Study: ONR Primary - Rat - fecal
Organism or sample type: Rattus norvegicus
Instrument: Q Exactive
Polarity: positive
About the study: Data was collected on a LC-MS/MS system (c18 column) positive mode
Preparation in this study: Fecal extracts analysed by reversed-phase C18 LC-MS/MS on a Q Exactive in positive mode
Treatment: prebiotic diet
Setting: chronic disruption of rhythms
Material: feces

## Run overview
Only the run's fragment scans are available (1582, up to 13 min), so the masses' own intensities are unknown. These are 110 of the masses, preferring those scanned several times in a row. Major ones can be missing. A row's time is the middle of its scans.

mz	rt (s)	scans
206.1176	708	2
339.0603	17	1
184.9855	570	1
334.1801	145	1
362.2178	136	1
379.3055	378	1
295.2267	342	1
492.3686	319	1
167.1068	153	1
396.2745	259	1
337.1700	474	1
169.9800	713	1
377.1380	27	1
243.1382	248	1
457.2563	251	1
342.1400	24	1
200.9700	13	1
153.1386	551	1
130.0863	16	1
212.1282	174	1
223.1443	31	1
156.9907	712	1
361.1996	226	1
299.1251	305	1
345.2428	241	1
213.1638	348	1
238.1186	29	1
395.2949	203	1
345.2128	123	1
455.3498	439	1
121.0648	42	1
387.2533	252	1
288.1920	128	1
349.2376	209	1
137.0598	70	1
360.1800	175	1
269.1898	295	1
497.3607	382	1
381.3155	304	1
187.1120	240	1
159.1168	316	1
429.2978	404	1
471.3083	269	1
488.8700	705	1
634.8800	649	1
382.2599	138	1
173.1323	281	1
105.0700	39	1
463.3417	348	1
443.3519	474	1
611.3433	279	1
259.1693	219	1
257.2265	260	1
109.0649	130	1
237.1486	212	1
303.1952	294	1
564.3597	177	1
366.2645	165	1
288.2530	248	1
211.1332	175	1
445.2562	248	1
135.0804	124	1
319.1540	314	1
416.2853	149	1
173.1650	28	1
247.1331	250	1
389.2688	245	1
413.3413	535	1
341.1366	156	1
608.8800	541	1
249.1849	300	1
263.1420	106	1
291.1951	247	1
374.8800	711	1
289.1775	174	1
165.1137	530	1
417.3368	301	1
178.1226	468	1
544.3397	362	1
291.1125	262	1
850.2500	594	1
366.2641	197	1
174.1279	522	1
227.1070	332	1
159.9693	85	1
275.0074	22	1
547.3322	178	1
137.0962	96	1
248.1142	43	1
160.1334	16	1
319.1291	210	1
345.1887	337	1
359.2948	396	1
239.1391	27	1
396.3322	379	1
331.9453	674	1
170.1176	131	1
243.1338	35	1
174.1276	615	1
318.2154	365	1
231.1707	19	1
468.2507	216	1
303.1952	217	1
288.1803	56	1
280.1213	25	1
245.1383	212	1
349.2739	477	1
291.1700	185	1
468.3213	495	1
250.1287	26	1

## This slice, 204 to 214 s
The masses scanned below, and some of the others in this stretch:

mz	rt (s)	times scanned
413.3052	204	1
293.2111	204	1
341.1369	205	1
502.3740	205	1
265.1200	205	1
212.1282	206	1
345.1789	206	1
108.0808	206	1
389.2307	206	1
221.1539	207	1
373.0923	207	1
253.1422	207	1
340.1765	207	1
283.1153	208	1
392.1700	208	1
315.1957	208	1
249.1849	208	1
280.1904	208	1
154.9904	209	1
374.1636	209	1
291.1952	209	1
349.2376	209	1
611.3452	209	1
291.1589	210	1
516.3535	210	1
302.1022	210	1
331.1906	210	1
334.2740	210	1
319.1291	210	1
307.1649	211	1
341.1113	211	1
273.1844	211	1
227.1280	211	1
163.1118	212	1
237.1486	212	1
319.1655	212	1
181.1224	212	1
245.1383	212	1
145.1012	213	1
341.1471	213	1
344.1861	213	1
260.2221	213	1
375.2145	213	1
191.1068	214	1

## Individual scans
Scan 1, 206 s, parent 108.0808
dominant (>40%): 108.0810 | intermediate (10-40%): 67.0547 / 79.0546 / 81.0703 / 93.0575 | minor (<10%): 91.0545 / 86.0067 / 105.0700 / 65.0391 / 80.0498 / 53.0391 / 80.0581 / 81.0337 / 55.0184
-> Composition C7H10N+; not identified further.

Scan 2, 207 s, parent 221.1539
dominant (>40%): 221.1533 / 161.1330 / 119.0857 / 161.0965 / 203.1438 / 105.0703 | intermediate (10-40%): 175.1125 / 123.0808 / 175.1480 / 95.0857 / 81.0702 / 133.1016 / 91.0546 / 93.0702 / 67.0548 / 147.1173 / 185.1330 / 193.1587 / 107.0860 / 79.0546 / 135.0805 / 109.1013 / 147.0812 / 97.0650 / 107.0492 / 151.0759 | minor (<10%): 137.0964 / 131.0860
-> Composition C14H21O2+; not identified further.

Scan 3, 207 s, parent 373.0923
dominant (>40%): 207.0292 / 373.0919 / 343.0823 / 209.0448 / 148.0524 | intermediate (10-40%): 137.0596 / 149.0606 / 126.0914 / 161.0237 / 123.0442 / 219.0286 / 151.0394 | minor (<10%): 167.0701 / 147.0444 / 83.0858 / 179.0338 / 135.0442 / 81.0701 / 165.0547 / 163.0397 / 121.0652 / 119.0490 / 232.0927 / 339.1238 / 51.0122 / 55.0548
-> Ion C19H17O8+, likely [M+H]+ of C19H16O8; structure open. Likely class: Coumarinolignans.
Candidates for C19H16O8 [M+H]+, with the chance of each: 0.14 COc1c2c(cc3ccc(=O)oc13)OC(c1ccc(O)c(O)c1)C(CO)O2 | 0.05 COc1cc2ccc(=O)oc2c2c1OC(c1ccc(O)c(O)c1)C(CO)O2 (in silico) | 0.03 COc1cc2ccc(=O)oc2c2c1OC(CO)C(c1ccc(O)c(O)c1)O2 (in silico) | 0.78 something else

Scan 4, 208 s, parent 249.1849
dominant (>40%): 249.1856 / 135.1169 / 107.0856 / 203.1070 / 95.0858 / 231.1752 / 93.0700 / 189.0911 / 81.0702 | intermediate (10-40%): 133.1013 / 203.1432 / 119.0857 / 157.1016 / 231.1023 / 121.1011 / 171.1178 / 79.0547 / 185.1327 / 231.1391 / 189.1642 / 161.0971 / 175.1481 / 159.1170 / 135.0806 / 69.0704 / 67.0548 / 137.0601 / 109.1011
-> Composition C16H25O2+; not identified further.

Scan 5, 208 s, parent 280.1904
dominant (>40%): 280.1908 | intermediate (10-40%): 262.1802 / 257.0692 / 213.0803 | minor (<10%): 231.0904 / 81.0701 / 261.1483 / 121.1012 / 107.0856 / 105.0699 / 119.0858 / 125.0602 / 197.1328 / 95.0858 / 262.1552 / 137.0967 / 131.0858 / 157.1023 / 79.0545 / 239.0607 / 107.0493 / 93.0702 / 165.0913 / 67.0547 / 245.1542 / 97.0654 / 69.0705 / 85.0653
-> Mass differences fit H2O to 262.1802, H2O + NH3 to 245.1542. Best ion formula, uncertain: C16H26NO3+.

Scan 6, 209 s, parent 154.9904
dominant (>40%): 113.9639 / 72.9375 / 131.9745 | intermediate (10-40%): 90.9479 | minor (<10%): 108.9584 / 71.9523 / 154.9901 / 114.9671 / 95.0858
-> Likely inorganic or metal-containing ion.

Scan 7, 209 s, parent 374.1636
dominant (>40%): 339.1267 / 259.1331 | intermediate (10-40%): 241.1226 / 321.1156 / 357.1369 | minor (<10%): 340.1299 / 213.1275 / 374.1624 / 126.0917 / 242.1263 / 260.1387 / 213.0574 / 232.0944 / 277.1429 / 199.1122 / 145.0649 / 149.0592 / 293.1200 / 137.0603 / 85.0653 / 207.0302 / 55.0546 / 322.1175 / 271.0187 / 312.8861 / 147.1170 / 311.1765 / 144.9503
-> Ion C17H28NO6S+, likely [M+NH4]+ of C17H24O6S; structure open.

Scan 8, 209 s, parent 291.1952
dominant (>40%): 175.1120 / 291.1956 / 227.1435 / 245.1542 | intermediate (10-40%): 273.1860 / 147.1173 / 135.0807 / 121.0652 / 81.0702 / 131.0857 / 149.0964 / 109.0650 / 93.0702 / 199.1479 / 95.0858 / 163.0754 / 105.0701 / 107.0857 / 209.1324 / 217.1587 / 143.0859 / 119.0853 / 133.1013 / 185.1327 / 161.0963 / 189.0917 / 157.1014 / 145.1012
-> Composition C18H27O3+; not identified further.

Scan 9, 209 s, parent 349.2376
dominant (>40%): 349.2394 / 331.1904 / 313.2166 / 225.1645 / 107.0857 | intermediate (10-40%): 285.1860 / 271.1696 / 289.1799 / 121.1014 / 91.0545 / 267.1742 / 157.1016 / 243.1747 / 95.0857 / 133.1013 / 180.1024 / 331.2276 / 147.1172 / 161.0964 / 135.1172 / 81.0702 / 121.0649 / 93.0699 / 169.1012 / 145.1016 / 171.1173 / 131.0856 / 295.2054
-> Mass differences fit H2O to 331.2276, 2 H2O to 313.2166, 3 H2O to 295.2054. Composition C21H33O4+; not identified further.

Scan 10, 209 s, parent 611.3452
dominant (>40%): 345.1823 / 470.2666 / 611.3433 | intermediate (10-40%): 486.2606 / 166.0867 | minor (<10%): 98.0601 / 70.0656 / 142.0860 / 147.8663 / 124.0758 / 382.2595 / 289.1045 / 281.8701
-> Ion C33H47N4O7+, likely [M+H]+ of C33H46N4O7; structure open. Likely class: Tetrapyrroles and derivatives.
Candidates for C33H46N4O7 [M+H]+, with the chance of each: 0.09 CCC1C(C=C2NC(Cc3[nH]c(CC4NC(=O)C(C(C)O)=C4C)c(C)c3CCC(=O)O)=C(CCC(=O)O)C2C)NC(=O)C1C | 0.07 CCC1C(CC2=NC(Cc3[nH]c(CC4NC(=O)C(CCO)=C4C)c(C)c3CCC(=O)O)C(CCC(=O)O)=C2C)NC(=O)C1C (in silico) | 0.04 CCC1=C(C)C(Cc2[nH]c(Cc3[nH]c(CC4NC(=O)C(C)C4CCO)c(C)c3CCC(=O)O)c(CCC(=O)O)c2C)NC1=O (in silico) | 0.80 something else

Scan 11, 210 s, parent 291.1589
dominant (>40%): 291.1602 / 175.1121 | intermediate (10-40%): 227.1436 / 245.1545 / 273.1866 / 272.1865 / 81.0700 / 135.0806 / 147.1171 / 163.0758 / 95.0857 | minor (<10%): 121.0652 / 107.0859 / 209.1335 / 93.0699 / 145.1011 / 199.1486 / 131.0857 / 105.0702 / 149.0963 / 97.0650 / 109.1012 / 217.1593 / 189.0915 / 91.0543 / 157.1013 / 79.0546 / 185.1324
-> Best ion formula, uncertain: C17H23O4+.

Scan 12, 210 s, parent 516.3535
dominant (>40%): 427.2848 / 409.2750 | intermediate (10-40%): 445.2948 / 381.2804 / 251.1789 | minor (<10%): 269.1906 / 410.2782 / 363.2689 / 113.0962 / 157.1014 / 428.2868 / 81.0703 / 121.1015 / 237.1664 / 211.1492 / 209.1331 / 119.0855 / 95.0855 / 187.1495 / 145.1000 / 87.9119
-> Ion C27H50NO8+, likely [M+NH4]+ of C27H46O8; structure open. Likely class: Steroids and steroid derivatives.

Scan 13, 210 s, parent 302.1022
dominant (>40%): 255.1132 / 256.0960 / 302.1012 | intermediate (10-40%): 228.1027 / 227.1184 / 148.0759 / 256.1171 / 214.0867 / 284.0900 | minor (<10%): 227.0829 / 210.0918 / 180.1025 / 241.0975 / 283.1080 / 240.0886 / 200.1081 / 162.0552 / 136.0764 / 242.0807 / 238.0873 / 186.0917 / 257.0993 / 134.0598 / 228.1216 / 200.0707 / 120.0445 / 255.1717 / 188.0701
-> Mass differences fit CH2O2 to 256.0960, C2H2O3 to 228.1027. Best ion formula, uncertain: C16H16NO5+. This ion alone may not settle the call.

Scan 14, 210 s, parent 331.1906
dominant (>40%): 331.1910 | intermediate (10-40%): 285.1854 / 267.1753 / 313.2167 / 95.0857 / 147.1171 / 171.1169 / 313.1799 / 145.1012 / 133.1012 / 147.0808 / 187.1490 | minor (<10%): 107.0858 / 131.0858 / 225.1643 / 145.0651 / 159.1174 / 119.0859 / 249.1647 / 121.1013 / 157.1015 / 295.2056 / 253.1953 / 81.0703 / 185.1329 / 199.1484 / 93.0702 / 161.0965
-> Composition C20H27O4+; not identified further.

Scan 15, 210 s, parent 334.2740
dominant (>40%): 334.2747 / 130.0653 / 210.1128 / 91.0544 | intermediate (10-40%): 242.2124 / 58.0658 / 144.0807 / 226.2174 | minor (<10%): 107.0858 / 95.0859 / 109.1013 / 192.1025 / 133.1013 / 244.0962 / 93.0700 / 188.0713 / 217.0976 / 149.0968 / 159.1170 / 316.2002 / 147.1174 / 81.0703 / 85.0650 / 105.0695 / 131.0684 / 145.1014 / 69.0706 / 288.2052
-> Ion C21H36NO2+, likely [M]+ of C21H36NO2; structure open.
Candidates for C21H36NO2 [M]+, with the chance of each: 0.20 C[N+](C)(CCCCCCCCCCCC(=O)O)Cc1ccccc1 (in silico) | 0.80 something else

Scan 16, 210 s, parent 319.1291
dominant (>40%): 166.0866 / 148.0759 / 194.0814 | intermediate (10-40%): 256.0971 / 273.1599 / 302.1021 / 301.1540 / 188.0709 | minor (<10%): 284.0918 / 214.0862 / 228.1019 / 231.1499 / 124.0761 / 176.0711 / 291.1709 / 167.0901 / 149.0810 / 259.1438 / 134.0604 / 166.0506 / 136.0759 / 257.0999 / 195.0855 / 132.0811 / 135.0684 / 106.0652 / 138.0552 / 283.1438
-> Best ion formula, uncertain: C16H19N2O5+.

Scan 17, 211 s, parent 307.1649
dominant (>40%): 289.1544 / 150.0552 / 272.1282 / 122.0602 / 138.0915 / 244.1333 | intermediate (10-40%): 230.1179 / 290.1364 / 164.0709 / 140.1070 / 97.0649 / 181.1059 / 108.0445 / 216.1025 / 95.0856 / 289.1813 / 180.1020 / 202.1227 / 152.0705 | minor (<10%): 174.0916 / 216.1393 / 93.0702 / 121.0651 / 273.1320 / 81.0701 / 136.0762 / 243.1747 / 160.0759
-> Composition C16H23N2O4+; not identified further.

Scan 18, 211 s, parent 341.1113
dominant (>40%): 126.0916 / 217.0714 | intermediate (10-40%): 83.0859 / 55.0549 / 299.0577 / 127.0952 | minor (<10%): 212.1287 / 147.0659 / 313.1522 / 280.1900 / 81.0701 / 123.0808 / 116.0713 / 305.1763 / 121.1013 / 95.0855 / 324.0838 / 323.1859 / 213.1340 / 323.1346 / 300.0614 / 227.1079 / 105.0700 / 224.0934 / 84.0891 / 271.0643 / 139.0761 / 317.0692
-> Best ion formula, uncertain: C16H18N2NaO5+. This ion alone may not settle the call.

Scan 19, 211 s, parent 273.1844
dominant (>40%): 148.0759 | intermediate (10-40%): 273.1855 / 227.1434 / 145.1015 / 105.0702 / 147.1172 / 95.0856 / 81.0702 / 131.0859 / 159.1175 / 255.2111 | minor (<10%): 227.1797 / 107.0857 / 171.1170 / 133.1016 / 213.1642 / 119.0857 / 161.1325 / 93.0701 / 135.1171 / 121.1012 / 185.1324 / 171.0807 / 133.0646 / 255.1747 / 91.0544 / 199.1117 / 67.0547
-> Mass differences fit C2H6O to 227.1434. Best ion formula, uncertain: C18H25O2+.

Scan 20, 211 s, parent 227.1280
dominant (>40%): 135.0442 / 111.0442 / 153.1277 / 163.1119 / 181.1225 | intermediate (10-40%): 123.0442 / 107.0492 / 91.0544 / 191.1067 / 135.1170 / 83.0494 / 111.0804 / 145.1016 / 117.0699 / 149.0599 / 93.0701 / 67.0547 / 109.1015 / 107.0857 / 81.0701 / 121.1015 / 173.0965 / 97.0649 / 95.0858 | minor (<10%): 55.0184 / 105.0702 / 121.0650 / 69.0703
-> Mass differences fit 2 H2O to 191.1067, CH2O2 to 181.1225, CH2O2 + H2O to 163.1119, C2H2O3 to 153.1277. Ion C12H19O4+, likely [M+H]+ of C12H18O4; structure open.

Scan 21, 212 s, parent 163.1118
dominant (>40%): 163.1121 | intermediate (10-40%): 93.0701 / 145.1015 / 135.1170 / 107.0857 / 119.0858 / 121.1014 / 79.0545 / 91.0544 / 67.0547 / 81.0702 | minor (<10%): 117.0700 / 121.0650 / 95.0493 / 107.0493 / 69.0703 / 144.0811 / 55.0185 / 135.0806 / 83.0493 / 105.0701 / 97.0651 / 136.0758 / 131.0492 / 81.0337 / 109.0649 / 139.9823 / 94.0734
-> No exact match. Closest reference: Dihydrojasmonic Acid, CCCCCC1C(=O)CCC1CC(=O)O ([M+H-2H2O]+ 177.1274), shifted by -14.0157 (-CH2). That gives C11H15O+. The scaffold is a hypothesis.

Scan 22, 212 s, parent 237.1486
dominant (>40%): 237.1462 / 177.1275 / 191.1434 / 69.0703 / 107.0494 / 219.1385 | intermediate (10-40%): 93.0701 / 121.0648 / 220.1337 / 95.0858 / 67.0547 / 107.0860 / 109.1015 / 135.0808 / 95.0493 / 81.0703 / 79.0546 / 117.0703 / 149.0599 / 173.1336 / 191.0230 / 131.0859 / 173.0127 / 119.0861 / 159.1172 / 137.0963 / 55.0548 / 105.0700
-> Mass differences fit H2O to 219.1385, CH2O2 to 191.1434, C2H4O2 to 177.1275, CH2O2 + H2O to 173.1336. Low-mass fragments fit 121.0648 C8H9O+, 107.0494 C7H7O+, 95.0858 C7H11+, 93.0701 C7H9+, 69.0703 C5H9+.

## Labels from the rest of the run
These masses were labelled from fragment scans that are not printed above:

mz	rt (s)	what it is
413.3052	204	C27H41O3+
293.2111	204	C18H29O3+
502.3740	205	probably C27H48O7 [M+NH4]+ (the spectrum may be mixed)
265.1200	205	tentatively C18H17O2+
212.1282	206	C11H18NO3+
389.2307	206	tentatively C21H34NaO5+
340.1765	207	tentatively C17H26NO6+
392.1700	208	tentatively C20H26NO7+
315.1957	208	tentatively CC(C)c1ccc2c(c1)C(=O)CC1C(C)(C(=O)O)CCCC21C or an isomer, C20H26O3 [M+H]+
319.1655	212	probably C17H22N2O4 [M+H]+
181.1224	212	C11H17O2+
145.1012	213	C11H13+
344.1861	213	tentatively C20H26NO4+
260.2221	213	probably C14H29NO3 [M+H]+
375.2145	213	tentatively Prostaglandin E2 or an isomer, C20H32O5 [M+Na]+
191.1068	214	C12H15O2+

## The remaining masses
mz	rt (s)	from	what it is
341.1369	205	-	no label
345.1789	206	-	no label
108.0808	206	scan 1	C7H10N+
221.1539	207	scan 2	C14H21O2+
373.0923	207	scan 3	probably C19H16O8 [M+H]+
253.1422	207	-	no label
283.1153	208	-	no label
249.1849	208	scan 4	C16H25O2+
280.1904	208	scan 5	tentatively C16H26NO3+
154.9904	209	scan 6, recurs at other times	probably an inorganic or metal-containing ion (perhaps background, or a peak's tail)
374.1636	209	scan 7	probably C17H24O6S [M+NH4]+
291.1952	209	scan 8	C18H27O3+
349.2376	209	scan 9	C21H33O4+
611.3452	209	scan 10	probably C33H46N4O7 [M+H]+
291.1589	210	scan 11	tentatively C17H23O4+
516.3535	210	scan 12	probably C27H46O8 [M+NH4]+
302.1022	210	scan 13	tentatively C16H16NO5+
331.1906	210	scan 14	C20H27O4+
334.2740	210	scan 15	probably C21H36NO2 [M]+
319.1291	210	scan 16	tentatively C16H19N2O5+
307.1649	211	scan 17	C16H23N2O4+
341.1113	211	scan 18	tentatively C16H18N2NaO5+
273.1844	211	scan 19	tentatively C18H25O2+
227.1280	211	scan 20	probably C12H18O4 [M+H]+
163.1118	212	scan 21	C11H15O+
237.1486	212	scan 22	no label
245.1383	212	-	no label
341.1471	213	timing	probably [M+Na]+ of the molecule that gives 319.1655 (C17H22N2O4)

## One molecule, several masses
- At 212 s, 2 masses probably come from one molecule, C17H22N2O4: 319.1655 [M+H]+ and 341.1471 [M+Na]+.